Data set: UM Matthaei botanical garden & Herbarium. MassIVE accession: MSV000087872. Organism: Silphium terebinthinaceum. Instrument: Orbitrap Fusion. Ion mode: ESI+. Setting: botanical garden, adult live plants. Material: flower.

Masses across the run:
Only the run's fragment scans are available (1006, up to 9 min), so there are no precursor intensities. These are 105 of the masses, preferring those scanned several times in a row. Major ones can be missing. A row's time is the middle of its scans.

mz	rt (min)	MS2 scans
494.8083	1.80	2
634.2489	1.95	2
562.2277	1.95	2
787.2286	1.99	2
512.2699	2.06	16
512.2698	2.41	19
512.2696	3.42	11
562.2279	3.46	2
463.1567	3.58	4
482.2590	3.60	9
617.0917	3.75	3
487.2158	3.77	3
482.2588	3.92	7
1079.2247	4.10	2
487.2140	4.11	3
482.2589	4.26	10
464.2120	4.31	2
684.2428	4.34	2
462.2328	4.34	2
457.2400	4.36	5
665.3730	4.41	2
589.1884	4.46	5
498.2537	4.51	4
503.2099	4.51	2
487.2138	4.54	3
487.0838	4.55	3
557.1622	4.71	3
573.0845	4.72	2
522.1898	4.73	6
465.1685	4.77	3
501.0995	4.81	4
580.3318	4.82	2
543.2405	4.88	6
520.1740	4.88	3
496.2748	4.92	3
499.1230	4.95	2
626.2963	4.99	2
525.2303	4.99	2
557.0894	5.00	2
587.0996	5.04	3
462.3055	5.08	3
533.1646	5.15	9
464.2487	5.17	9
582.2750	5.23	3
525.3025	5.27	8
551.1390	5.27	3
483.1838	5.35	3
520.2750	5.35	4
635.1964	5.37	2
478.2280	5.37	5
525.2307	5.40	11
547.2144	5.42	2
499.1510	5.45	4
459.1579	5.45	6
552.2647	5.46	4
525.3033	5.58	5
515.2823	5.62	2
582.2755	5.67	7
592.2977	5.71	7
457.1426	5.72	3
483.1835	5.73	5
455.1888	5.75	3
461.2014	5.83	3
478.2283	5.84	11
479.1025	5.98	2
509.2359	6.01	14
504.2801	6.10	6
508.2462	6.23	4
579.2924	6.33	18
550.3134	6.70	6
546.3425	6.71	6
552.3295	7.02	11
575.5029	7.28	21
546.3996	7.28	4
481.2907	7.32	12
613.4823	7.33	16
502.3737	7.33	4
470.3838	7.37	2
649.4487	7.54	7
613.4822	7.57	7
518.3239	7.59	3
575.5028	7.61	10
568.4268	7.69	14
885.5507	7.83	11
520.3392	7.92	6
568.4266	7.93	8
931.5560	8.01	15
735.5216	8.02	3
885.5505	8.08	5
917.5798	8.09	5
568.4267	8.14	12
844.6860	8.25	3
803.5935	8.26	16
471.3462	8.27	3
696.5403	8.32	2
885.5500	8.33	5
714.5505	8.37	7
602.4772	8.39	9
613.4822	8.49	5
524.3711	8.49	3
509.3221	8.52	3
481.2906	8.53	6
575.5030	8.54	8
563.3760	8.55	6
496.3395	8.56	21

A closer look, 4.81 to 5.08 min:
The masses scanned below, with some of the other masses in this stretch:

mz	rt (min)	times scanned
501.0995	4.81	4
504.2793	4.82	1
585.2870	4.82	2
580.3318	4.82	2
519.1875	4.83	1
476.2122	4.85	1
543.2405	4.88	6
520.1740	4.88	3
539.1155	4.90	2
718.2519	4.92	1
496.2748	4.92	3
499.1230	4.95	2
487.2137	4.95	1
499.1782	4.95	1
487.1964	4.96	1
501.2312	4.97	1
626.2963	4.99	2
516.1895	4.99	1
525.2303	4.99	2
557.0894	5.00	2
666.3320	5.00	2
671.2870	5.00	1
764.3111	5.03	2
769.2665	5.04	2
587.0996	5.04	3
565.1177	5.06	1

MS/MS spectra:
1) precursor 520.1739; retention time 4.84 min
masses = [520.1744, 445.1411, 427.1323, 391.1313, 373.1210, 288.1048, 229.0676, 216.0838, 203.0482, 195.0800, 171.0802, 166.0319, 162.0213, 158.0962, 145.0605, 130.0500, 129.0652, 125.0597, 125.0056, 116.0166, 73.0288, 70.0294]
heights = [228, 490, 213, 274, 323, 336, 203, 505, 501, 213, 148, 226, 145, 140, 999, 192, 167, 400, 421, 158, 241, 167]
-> C24H30N3O8S+; most likely C24H29N3O8S as [M+H]+. No structure assigned. Confidence 0.77. Class: Carboxylic acids and derivatives.
Peak formulas, by exact mass: m/z 70.0294 C3H4NO+ | m/z 73.0288 C3H5O2+ | m/z 116.0166 C4H6NOS+ | m/z 125.0056 C6H5OS+ | m/z 125.0597 C7H9O2+ | m/z 129.0652 C5H9N2O2+ | m/z 130.0500 C5H8NO3+ | m/z 145.0605 C5H9N2O3+ | m/z 158.0962 C11H12N+ | m/z 162.0213 C5H8NO3S+ | m/z 166.0319 C8H8NOS+ | m/z 171.0802 C12H11O+ | m/z 216.0838 C13H14NS+ | m/z 229.0676 C14H13OS+ | m/z 288.1048 C16H18NO2S+ | m/z 373.1210 C19H21N2O4S+ loss of C5H9NO4 | m/z 391.1313 C19H23N2O5S+ loss of C5H7NO3 | m/z 427.1323 C22H23N2O5S+ loss of C2H7NO3 | m/z 520.1744 C24H30N3O8S+ (precursor)

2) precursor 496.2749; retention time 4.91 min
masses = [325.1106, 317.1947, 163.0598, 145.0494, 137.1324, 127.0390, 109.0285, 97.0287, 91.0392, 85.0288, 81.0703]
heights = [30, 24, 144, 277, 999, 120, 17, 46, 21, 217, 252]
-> [M+NH4]+ of C22H38O11; a weak lead is Jasminoside N, CC(C)=CCCC(C)=CCOC1OC(COC2OC(CO)C(O)C(O)C2O)C(O)C(O)C1O or something close to it. Confidence 0.51. Class: Prenol lipids.
Peak formulas, by exact mass: m/z 81.0703 C6H9+ | m/z 85.0288 C4H5O2+ | m/z 97.0287 C5H5O2+ | m/z 127.0390 C6H7O3+ | m/z 137.1324 C10H17+ | m/z 145.0494 C6H9O4+ | m/z 163.0598 C6H11O5+
Candidates for C22H38O11 [M+NH4]+, with the chance of each: Jasminoside N, CC(C)=CCCC(C)=CCOC1OC(COC2OC(CO)C(O)C(O)C2O)C(O)C(O)C1O, p=0.12 | C=CC(C)(CCC=C(C)C)OC1OC(CO)C(OC2OC(CO)C(O)C(O)C2O)C(O)C1O, p=0.09 | CC(C)=CCCC(C)=CCOC1OC(CO)C(OC2OC(CO)C(O)C(O)C2O)C(O)C1O, p=0.06 | C=CC(C)(CCC=C(C)C)OC1OC(COC2OC(CO)C(O)C(O)C2O)C(O)C(O)C1O (in silico), p=0.03 | none of these, p=0.70

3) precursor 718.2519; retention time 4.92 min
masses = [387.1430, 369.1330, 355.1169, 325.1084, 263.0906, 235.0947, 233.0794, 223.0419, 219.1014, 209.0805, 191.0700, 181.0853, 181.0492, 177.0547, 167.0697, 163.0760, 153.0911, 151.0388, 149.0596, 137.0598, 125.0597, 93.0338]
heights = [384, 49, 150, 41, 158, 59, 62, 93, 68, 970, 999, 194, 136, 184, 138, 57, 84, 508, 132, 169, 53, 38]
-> By mass alone: 153.0911 C9H13O2+, 137.0598 C8H9O2+, 125.0597 C7H9O2+.

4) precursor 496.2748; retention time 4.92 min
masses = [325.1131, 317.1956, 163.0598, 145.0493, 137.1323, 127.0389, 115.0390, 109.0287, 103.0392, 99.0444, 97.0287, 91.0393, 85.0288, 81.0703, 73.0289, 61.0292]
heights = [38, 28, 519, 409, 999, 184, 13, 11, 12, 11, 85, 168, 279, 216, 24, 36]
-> [M+NH4]+ of C22H38O11; a weak lead is Jasminoside N, CC(C)=CCCC(C)=CCOC1OC(COC2OC(CO)C(O)C(O)C2O)C(O)C(O)C1O or something close to it. Confidence 0.50.
Peak formulas, by exact mass: m/z 81.0703 C6H9+ | m/z 85.0288 C4H5O2+ | m/z 91.0393 C3H7O3+ | m/z 97.0287 C5H5O2+ | m/z 127.0389 C6H7O3+ | m/z 137.1323 C10H17+ | m/z 145.0493 C6H9O4+ | m/z 163.0598 C6H11O5+
Candidates for C22H38O11 [M+NH4]+, with the chance of each: Jasminoside N, CC(C)=CCCC(C)=CCOC1OC(COC2OC(CO)C(O)C(O)C2O)C(O)C(O)C1O, p=0.12 | C=CC(C)(CCC=C(C)C)OC1OC(CO)C(OC2OC(CO)C(O)C(O)C2O)C(O)C1O, p=0.09 | CC(C)=CCCC(C)=CCOC1OC(CO)C(OC2OC(CO)C(O)C(O)C2O)C(O)C1O, p=0.06 | C=CC(C)(CCC=C(C)C)OC1OC(COC2OC(CO)C(O)C(O)C2O)C(O)C(O)C1O (in silico), p=0.03 | none of these, p=0.70

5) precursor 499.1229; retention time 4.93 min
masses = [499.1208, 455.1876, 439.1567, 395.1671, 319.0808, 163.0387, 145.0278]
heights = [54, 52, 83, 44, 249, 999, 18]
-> Tentatively Isochlorogenic acid A, O=C(C=Cc1ccc(O)c(O)c1)OC1CC(O)(C(=O)O)CC(OC(=O)C=Cc2ccc(O)c(O)c2)C1O (C25H24O12, [M+H-H2O]+). Confidence 0.50.
Peak formulas, by exact mass: m/z 163.0387 C9H7O3+ | m/z 319.0808 C16H15O7+ loss of C9H8O4 | m/z 499.1208 C25H23O11+ (precursor)
Candidates, with the chance of each: Isochlorogenic acid A, O=C(C=Cc1ccc(O)c(O)c1)OC1CC(O)(C(=O)O)CC(OC(=O)C=Cc2ccc(O)c(O)c2)C1O as [M+H-H2O]+, p=0.50 | 3,4-di-O-caffeoylquinic acid, O=C(C=Cc1ccc(O)c(O)c1)OC1CC(O)(C(=O)O)CC(O)C1OC(=O)C=Cc1ccc(O)c(O)c1 as [M+H-H2O]+, p=0.06 | Cynarin, O=C(C=Cc1ccc(O)c(O)c1)OC1CC(OC(=O)C=Cc2ccc(O)c(O)c2)(C(=O)O)CC(O)C1O as [M+H-H2O]+, p=0.06 | 3,4-Dicaffeoyl-1,5-quinolactone, O=C(C=Cc1ccc(O)c(O)c1)OC1CC2(O)CC(OC2=O)C1OC(=O)C=Cc1ccc(O)c(O)c1 as [M+H]+, p=0.05 | none of these, p=0.33

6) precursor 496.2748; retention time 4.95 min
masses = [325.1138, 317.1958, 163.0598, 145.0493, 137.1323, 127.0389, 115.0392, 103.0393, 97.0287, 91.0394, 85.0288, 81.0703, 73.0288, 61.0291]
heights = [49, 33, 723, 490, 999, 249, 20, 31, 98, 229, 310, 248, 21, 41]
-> [M+NH4]+ of C22H38O11; a weak lead is Jasminoside N, CC(C)=CCCC(C)=CCOC1OC(COC2OC(CO)C(O)C(O)C2O)C(O)C(O)C1O or something close to it. Confidence 0.50.
Peak formulas, by exact mass: m/z 61.0291 C2H5O2+ | m/z 81.0703 C6H9+ | m/z 85.0288 C4H5O2+ | m/z 91.0394 C3H7O3+ | m/z 97.0287 C5H5O2+ | m/z 127.0389 C6H7O3+ | m/z 137.1323 C10H17+ | m/z 145.0493 C6H9O4+ | m/z 163.0598 C6H11O5+ | m/z 325.1138 C12H21O10+ loss of C10H21NO
Candidates for C22H38O11 [M+NH4]+, with the chance of each: Jasminoside N, CC(C)=CCCC(C)=CCOC1OC(COC2OC(CO)C(O)C(O)C2O)C(O)C(O)C1O, p=0.12 | C=CC(C)(CCC=C(C)C)OC1OC(CO)C(OC2OC(CO)C(O)C(O)C2O)C(O)C1O, p=0.09 | CC(C)=CCCC(C)=CCOC1OC(CO)C(OC2OC(CO)C(O)C(O)C2O)C(O)C1O, p=0.06 | C=CC(C)(CCC=C(C)C)OC1OC(COC2OC(CO)C(O)C(O)C2O)C(O)C(O)C1O (in silico), p=0.03 | none of these, p=0.70

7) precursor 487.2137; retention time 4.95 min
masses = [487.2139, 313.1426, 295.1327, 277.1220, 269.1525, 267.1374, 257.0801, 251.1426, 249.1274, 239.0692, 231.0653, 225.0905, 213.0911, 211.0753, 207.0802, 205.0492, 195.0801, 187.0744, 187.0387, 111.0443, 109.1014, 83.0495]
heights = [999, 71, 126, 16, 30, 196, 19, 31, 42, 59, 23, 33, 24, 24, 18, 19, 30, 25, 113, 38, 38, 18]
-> C21H36NaO11+; most likely C21H36O11 as [M+Na]+. No structure assigned. A better scan would help confirm this. Confidence 0.74.
Peak formulas, by exact mass: m/z 83.0495 C5H7O+ | m/z 109.1014 C8H13+ | m/z 111.0443 C6H7O2+ | m/z 187.0387 C11H7O3+ | m/z 187.0744 C12H11O2+ | m/z 195.0801 C14H11O+ | m/z 205.0492 C11H9O4+ | m/z 207.0802 C15H11O+ | m/z 211.0753 C14H11O2+ | m/z 213.0911 C14H13O2+ | m/z 225.0905 C15H13O2+ | m/z 231.0653 C13H11O4+ | m/z 239.0692 C15H11O3+ | m/z 249.1274 C18H17O+ | m/z 251.1426 C18H19O+ | m/z 257.0801 C15H13O4+ | m/z 267.1374 C18H19O2+ | m/z 313.1426 C19H21O4+ | m/z 487.2139 C21H36NaO11+ (precursor)
Candidates for C21H36O11 [M+Na]+, with the chance of each: C=CC(C)(CCC=C(C)CO)OC1OC(COC2OCC(O)C(O)C2O)C(O)C(O)C1O, p=0.12 | none of these, p=0.88

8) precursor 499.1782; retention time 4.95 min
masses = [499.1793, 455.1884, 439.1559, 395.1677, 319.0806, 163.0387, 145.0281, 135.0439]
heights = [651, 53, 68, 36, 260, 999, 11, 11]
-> Tentative composition C21H32NaO12+. Another ion of the same compound would help confirm this. Confidence 0.84.
Peak formulas, by exact mass: m/z 163.0387 C9H7O3+ | m/z 439.1559 C19H28NaO10+ loss of C2H4O2 | m/z 455.1884 C20H32NaO10+ loss of CO2 | m/z 499.1793 C21H32NaO12+ (precursor)

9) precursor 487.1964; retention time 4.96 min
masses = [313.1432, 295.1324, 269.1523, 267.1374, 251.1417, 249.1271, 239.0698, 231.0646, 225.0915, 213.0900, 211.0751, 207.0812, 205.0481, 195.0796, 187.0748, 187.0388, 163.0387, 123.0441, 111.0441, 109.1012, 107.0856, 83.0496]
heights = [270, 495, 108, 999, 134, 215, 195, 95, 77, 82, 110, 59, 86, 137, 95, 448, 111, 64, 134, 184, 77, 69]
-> Formula candidates: C27H27N4O5+, score 0.10. By mass alone: 123.0441 C7H7O2+, 111.0441 C6H7O2+, 109.1012 C8H13+, 107.0856 C8H11+, 83.0496 C5H7O+.

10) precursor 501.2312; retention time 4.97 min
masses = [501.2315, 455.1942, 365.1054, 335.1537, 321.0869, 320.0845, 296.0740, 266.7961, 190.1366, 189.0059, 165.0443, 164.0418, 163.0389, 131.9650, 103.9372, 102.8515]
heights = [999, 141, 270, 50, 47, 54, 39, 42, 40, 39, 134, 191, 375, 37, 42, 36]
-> Elutes with scan 2, and together they fit one molecule, C22H38O11, as [M+NH4]+ there and [M+Na]+ here. Without that clue: Tentative composition C24H37O11+. A better scan would help confirm this.

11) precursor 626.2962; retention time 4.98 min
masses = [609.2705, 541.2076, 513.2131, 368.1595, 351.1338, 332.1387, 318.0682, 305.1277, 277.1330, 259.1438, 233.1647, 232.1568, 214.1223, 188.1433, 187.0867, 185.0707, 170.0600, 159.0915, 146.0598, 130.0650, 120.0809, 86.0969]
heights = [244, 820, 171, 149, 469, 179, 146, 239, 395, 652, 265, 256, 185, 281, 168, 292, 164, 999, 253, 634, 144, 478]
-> C35H40N5O6+; most likely C35H39N5O6 as [M+H]+. No structure assigned. Confidence 0.82.
Peak formulas, by exact mass: m/z 86.0969 C5H12N+ | m/z 120.0809 C8H10N+ | m/z 130.0650 C9H8N+ | m/z 146.0598 C9H8NO+ | m/z 159.0915 C10H11N2+ | m/z 170.0600 C11H8NO+ | m/z 185.0707 C11H9N2O+ | m/z 187.0867 C11H11N2O+ | m/z 188.1433 C13H18N+ | m/z 214.1223 C14H16NO+ | m/z 232.1568 C14H20N2O+• | m/z 233.1647 C14H21N2O+ | m/z 259.1438 C15H19N2O2+ | m/z 277.1330 C18H17N2O+ | m/z 305.1277 C19H17N2O2+ | m/z 332.1387 C20H18N3O2+ | m/z 351.1338 C20H19N2O4+ | m/z 368.1595 C20H22N3O4+ | m/z 513.2131 C29H29N4O5+ loss of C6H11NO | m/z 541.2076 C30H29N4O6+ loss of C5H11N | m/z 609.2705 C35H37N4O6+ loss of NH3

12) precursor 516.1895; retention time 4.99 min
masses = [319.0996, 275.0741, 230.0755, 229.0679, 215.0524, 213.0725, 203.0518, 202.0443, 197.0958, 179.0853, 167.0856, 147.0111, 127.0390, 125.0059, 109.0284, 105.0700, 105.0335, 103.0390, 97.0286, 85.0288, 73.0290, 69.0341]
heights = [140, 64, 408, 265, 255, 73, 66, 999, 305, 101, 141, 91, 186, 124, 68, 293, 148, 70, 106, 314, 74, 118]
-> Formula candidates: C23H34NO10S+, score 0.72. If C23H34NO10S+: peaks explained: 319.0996 C17H19O4S+, 275.0741 C15H15O3S+, 229.0679 C14H13OS+, 215.0524 C13H11OS+, 213.0725 C14H13S+, 203.0518 C12H11OS+, 197.0958 C14H13O+, 179.0853 C14H11+, 167.0856 C13H11+, 147.0111 C5H7O3S+, 127.0390 C6H7O3+, 125.0059 C6H5OS+, 109.0284 C6H5O2+, 105.0700 C8H9+, 105.0335 C7H5O+, 103.0390 C4H7O3+, 97.0286 C5H5O2+, 85.0288 C4H5O2+, 73.0290 C3H5O2+, 69.0341 C4H5O+.

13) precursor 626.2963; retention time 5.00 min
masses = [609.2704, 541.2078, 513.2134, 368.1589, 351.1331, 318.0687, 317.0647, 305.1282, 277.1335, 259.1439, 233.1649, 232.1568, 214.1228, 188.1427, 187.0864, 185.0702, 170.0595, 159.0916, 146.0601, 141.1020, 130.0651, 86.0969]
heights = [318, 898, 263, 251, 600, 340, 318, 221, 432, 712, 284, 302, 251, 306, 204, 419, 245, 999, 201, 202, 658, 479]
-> C35H40N5O6+; most likely C35H39N5O6 as [M+H]+. No structure assigned. Confidence 0.82.
Peak formulas, by exact mass: m/z 86.0969 C5H12N+ | m/z 130.0651 C9H8N+ | m/z 141.1020 C7H13N2O+ | m/z 146.0601 C9H8NO+ | m/z 159.0916 C10H11N2+ | m/z 170.0595 C11H8NO+ | m/z 185.0702 C11H9N2O+ | m/z 187.0864 C11H11N2O+ | m/z 188.1427 C13H18N+ | m/z 214.1228 C14H16NO+ | m/z 232.1568 C14H20N2O+• | m/z 233.1649 C14H21N2O+ | m/z 259.1439 C15H19N2O2+ | m/z 277.1335 C18H17N2O+ | m/z 305.1282 C19H17N2O2+ | m/z 317.0647 C14H11N3O6+• | m/z 351.1331 C20H19N2O4+ | m/z 513.2134 C29H29N4O5+ loss of C6H11NO | m/z 541.2078 C30H29N4O6+ loss of C5H11N | m/z 609.2704 C35H37N4O6+ loss of NH3

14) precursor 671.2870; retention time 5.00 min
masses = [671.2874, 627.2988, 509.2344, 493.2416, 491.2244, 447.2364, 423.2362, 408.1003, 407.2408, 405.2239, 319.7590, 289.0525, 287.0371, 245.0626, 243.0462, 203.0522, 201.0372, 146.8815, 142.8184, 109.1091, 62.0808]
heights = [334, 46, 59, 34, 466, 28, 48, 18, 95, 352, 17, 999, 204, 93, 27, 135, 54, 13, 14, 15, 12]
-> Tentative composition C30H48NaO15+. Confidence 0.51.
Peak formulas, by exact mass: m/z 201.0372 C6H10NaO6+ | m/z 203.0522 C6H12NaO6+ | m/z 245.0626 C8H14NaO7+ | m/z 287.0371 C9H12NaO9+ | m/z 289.0525 C9H14NaO9+ | m/z 405.2239 C21H34NaO6+ | m/z 407.2408 C21H36NaO6+ | m/z 423.2362 C21H36NaO7+ | m/z 491.2244 C24H36NaO9+ loss of C6H12O6 | m/z 509.2344 C24H38NaO10+ loss of C6H10O5 | m/z 627.2988 C29H48NaO13+ loss of CO2 | m/z 671.2874 C30H48NaO15+ (precursor)

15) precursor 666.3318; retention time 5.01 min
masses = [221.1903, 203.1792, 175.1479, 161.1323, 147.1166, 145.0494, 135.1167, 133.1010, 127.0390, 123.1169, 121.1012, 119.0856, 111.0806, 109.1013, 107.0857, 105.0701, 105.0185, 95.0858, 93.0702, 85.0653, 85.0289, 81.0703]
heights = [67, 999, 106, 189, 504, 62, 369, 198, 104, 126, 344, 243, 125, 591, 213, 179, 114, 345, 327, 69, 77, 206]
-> C30H52NO15+; most likely C30H48O15 as [M+NH4]+. No structure assigned. Confidence 0.98.
Peak formulas, by exact mass: m/z 81.0703 C6H9+ | m/z 85.0289 C4H5O2+ | m/z 85.0653 C5H9O+ | m/z 93.0702 C7H9+ | m/z 95.0858 C7H11+ | m/z 105.0185 C3H5O4+ | m/z 105.0701 C8H9+ | m/z 107.0857 C8H11+ | m/z 109.1013 C8H13+ | m/z 111.0806 C7H11O+ | m/z 119.0856 C9H11+ | m/z 121.1012 C9H13+ | m/z 123.1169 C9H15+ | m/z 127.0390 C6H7O3+ | m/z 133.1010 C10H13+ | m/z 135.1167 C10H15+ | m/z 145.0494 C6H9O4+ | m/z 147.1166 C11H15+ | m/z 161.1323 C12H17+ | m/z 175.1479 C13H19+ | m/z 203.1792 C15H23+ | m/z 221.1903 C15H25O+

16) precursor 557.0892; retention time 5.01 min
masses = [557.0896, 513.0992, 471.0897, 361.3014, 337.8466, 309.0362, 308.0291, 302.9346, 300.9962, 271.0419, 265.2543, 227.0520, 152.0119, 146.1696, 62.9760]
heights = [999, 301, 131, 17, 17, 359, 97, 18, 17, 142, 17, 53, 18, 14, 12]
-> C24H22NaO14+; most likely C24H22O14 as [M+Na]+. No structure assigned. Confidence 0.99.
Peak formulas, by exact mass: m/z 227.0520 C8H12NaO6+ | m/z 271.0419 C9H12NaO8+ | m/z 308.0291 C15H9NaO6+• | m/z 309.0362 C15H10NaO6+ | m/z 471.0897 C21H20NaO11+ loss of C3H2O3 | m/z 513.0992 C23H22NaO12+ loss of CO2 | m/z 557.0896 C24H22NaO14+ (precursor)
Candidates for C24H22O14 [M+Na]+, with the chance of each: UNII-Y21Y84KXUM, O=C(O)CC(=O)OCC1OC(Oc2c(-c3ccc(O)cc3)oc3cc(O)cc(O)c3c2=O)C(O)C(O)C1O, p=0.49 | O=C(O)CC(=O)OC1C(O)C(CO)OC(Oc2c(-c3ccc(O)cc3)oc3cc(O)cc(O)c3c2=O)C1O, p=0.13 | O=C(O)CC(=O)OC1C(CO)OC(Oc2c(-c3ccc(O)cc3)oc3cc(O)cc(O)c3c2=O)C(O)C1O, p=0.11 | none of these, p=0.27

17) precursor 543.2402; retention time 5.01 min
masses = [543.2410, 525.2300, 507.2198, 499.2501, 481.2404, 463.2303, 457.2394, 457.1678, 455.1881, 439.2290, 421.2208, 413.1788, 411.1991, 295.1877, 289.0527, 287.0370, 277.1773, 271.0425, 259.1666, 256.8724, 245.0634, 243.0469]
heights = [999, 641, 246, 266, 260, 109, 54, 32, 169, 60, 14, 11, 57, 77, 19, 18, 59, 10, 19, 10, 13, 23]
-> C24H40NaO12+; most likely C24H40O12 as [M+Na]+. No structure assigned. Confidence 0.89.
Peak formulas, by exact mass: m/z 277.1773 C15H26NaO3+ | m/z 295.1877 C15H28NaO4+ | m/z 411.1991 C19H32NaO8+ loss of C5H8O4 | m/z 439.2290 C21H36NaO8+ loss of C3H4O4 | m/z 455.1881 C20H32NaO10+ loss of C4H8O2 | m/z 457.1678 C19H30NaO11+ loss of C5H10O | m/z 457.2394 C21H38NaO9+ loss of C3H2O3 | m/z 463.2303 C23H36NaO8+ loss of CH4O4 | m/z 481.2404 C23H38NaO9+ loss of CH2O3 | m/z 499.2501 C23H40NaO10+ loss of CO2 | m/z 525.2300 C24H38NaO11+ loss of H2O | m/z 543.2410 C24H40NaO12+ (precursor)

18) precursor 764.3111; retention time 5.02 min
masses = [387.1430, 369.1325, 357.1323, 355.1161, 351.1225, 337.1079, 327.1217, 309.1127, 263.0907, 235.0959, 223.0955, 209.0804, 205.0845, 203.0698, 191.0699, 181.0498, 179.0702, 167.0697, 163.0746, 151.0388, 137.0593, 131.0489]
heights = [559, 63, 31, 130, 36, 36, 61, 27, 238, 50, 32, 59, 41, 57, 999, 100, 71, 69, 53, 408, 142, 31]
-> [M+NH4]+ of C37H46O16; a weak lead is COc1cc(C2OC(c3cc(OC)c(OC(CO)C(O)c4ccc(OC5OC(CO)C(O)C(O)C5O)c(OC)c4)c(OC)c3)C3COCC23)ccc1O or something close to it. Confidence 0.52.
Peak formulas, by exact mass: m/z 137.0593 C8H9O2+ | m/z 151.0388 C8H7O3+ | m/z 163.0746 C10H11O2+ | m/z 167.0697 C9H11O3+ | m/z 179.0702 C10H11O3+ | m/z 181.0498 C9H9O4+ | m/z 191.0699 C11H11O3+ | m/z 203.0698 C12H11O3+ | m/z 209.0804 C11H13O4+ | m/z 235.0959 C13H15O4+ | m/z 263.0907 C14H15O5+ | m/z 327.1217 C19H19O5+ | m/z 369.1325 C21H21O6+ | m/z 387.1430 C21H23O7+

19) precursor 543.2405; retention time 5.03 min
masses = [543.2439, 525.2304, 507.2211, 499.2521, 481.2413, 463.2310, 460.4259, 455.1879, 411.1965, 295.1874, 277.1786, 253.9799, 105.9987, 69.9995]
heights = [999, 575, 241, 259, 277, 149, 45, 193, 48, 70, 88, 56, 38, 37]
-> C24H40NaO12+; most likely C24H40O12 as [M+Na]+. No structure assigned. Confidence 0.88.
Peak formulas, by exact mass: m/z 295.1874 C15H28NaO4+ | m/z 455.1879 C20H32NaO10+ loss of C4H8O2 | m/z 463.2310 C23H36NaO8+ loss of CH4O4 | m/z 481.2413 C23H38NaO9+ loss of CH2O3 | m/z 499.2521 C23H40NaO10+ loss of CO2 | m/z 525.2304 C24H38NaO11+ loss of H2O | m/z 543.2439 C24H40NaO12+ (precursor)

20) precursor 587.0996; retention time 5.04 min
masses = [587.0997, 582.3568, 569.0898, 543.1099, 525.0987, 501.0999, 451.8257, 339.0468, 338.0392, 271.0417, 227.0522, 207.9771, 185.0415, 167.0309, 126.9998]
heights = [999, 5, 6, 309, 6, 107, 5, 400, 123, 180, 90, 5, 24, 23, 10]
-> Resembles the [M+Na]+ spectrum of Quercetin 3-O-malonylglucoside (O=C(O)CC(=O)OCC1OC(Oc2c(-c3ccc(O)c(O)c3)oc3cc(O)cc(O)c3c2=O)C(O)C(O)C1O, m/z 573.0851); the precursor differs by +CH2. Ion C25H24NaO15+, neutral C25H24O15. The formula is firmer than the structure.
Peak formulas, by exact mass: m/z 126.9998 C3H4NaO4+ | m/z 167.0309 C6H8NaO4+ | m/z 185.0415 C6H10NaO5+ | m/z 227.0522 C8H12NaO6+ | m/z 271.0417 C9H12NaO8+ | m/z 338.0392 C16H11NaO7+• | m/z 339.0468 C16H12NaO7+ | m/z 501.0999 C22H22NaO12+ loss of C3H2O3 | m/z 543.1099 C24H24NaO13+ loss of CO2 | m/z 569.0898 C25H22NaO14+ loss of H2O | m/z 587.0997 C25H24NaO15+ (precursor)

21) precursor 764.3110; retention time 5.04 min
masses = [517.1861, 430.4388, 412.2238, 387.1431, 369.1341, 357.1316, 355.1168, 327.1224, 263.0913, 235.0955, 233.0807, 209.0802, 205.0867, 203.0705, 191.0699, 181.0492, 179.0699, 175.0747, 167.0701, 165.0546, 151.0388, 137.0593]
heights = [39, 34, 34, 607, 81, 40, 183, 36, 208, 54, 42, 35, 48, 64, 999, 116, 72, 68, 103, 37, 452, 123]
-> [M+NH4]+ of C37H46O16; a weak lead is COc1cc(C2OC(c3cc(OC)c(OC(CO)C(O)c4ccc(OC5OC(CO)C(O)C(O)C5O)c(OC)c4)c(OC)c3)C3COCC23)ccc1O or something close to it. Confidence 0.52.
Peak formulas, by exact mass: m/z 137.0593 C8H9O2+ | m/z 151.0388 C8H7O3+ | m/z 167.0701 C9H11O3+ | m/z 175.0747 C11H11O2+ | m/z 179.0699 C10H11O3+ | m/z 181.0492 C9H9O4+ | m/z 191.0699 C11H11O3+ | m/z 203.0705 C12H11O3+ | m/z 205.0867 C12H13O3+ | m/z 233.0807 C13H13O4+ | m/z 235.0955 C13H15O4+ | m/z 263.0913 C14H15O5+ | m/z 355.1168 C20H19O6+ | m/z 369.1341 C21H21O6+ | m/z 387.1431 C21H23O7+

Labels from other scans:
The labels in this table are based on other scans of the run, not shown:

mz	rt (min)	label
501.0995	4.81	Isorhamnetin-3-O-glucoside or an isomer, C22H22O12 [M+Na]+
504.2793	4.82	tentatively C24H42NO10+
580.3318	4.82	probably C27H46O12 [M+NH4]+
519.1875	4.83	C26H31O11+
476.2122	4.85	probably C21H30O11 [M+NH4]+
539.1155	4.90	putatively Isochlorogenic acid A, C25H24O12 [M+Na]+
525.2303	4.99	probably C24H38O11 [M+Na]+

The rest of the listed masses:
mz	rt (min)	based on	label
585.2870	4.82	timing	probably [M+Na]+ of the molecule that gives 580.3318 (C27H46O12)
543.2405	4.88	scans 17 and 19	probably C24H40O12 [M+Na]+
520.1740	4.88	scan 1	probably C24H29N3O8S [M+H]+
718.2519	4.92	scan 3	no label
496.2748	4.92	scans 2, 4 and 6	tentatively Jasminoside N or an isomer, C22H38O11 [M+NH4]+
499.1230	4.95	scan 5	tentatively Isochlorogenic acid A, C25H24O12 [M+H-H2O]+
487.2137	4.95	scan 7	probably C21H36O11 [M+Na]+
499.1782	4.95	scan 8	tentatively C21H32NaO12+
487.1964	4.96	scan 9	no label
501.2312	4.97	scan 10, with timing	tentatively C24H37O11+, though it may just be [M+Na]+ of the molecule that gives 496.2748 (tentatively Jasminoside N or an isomer)
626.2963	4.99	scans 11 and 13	probably C35H39N5O6 [M+H]+
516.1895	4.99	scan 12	no label
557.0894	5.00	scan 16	probably C24H22O14 [M+Na]+
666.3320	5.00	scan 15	probably C30H48O15 [M+NH4]+
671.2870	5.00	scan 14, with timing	probably [M+Na]+ of the molecule that gives 666.3320 (C30H48O15)
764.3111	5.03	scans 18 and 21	tentatively COc1cc(C2OC(c3cc(OC)c(OC(CO)C(O)c4ccc(OC5OC(CO)C(O)C(O)C5O)c(OC)c4)c(OC)c3)C3COCC23)ccc1O or an isomer, C37H46O16 [M+NH4]+
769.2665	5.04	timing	probably [M+Na]+ of the molecule that gives 764.3111 (C37H46O16)
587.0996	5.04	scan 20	probably C25H24O15 [M+Na]+
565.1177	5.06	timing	probably [M+H]+ of the molecule that gives 587.0996 (C25H24O15)

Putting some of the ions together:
- At 4.82 min, 2 masses probably come from one molecule, C27H46O12: 580.3318 [M+NH4]+ and 585.2870 [M+Na]+.
- At 5.00 min, 2 masses probably come from one molecule, C30H48O15: 666.3320 [M+NH4]+ and 671.2870 [M+Na]+.
- At 5.03 min, 2 masses probably come from one molecule, tentatively COc1cc(C2OC(c3cc(OC)c(OC(CO)C(O)c4ccc(OC5OC(CO)C(O)C(O)C5O)c(OC)c4)c(OC)c3)C3COCC23)ccc1O or an isomer (C37H46O16): 764.3111 [M+NH4]+ and 769.2665 [M+Na]+.
- At 5.04 min, 2 masses probably come from one molecule, C25H24O15: 587.0996 [M+Na]+ and 565.1177 [M+H]+.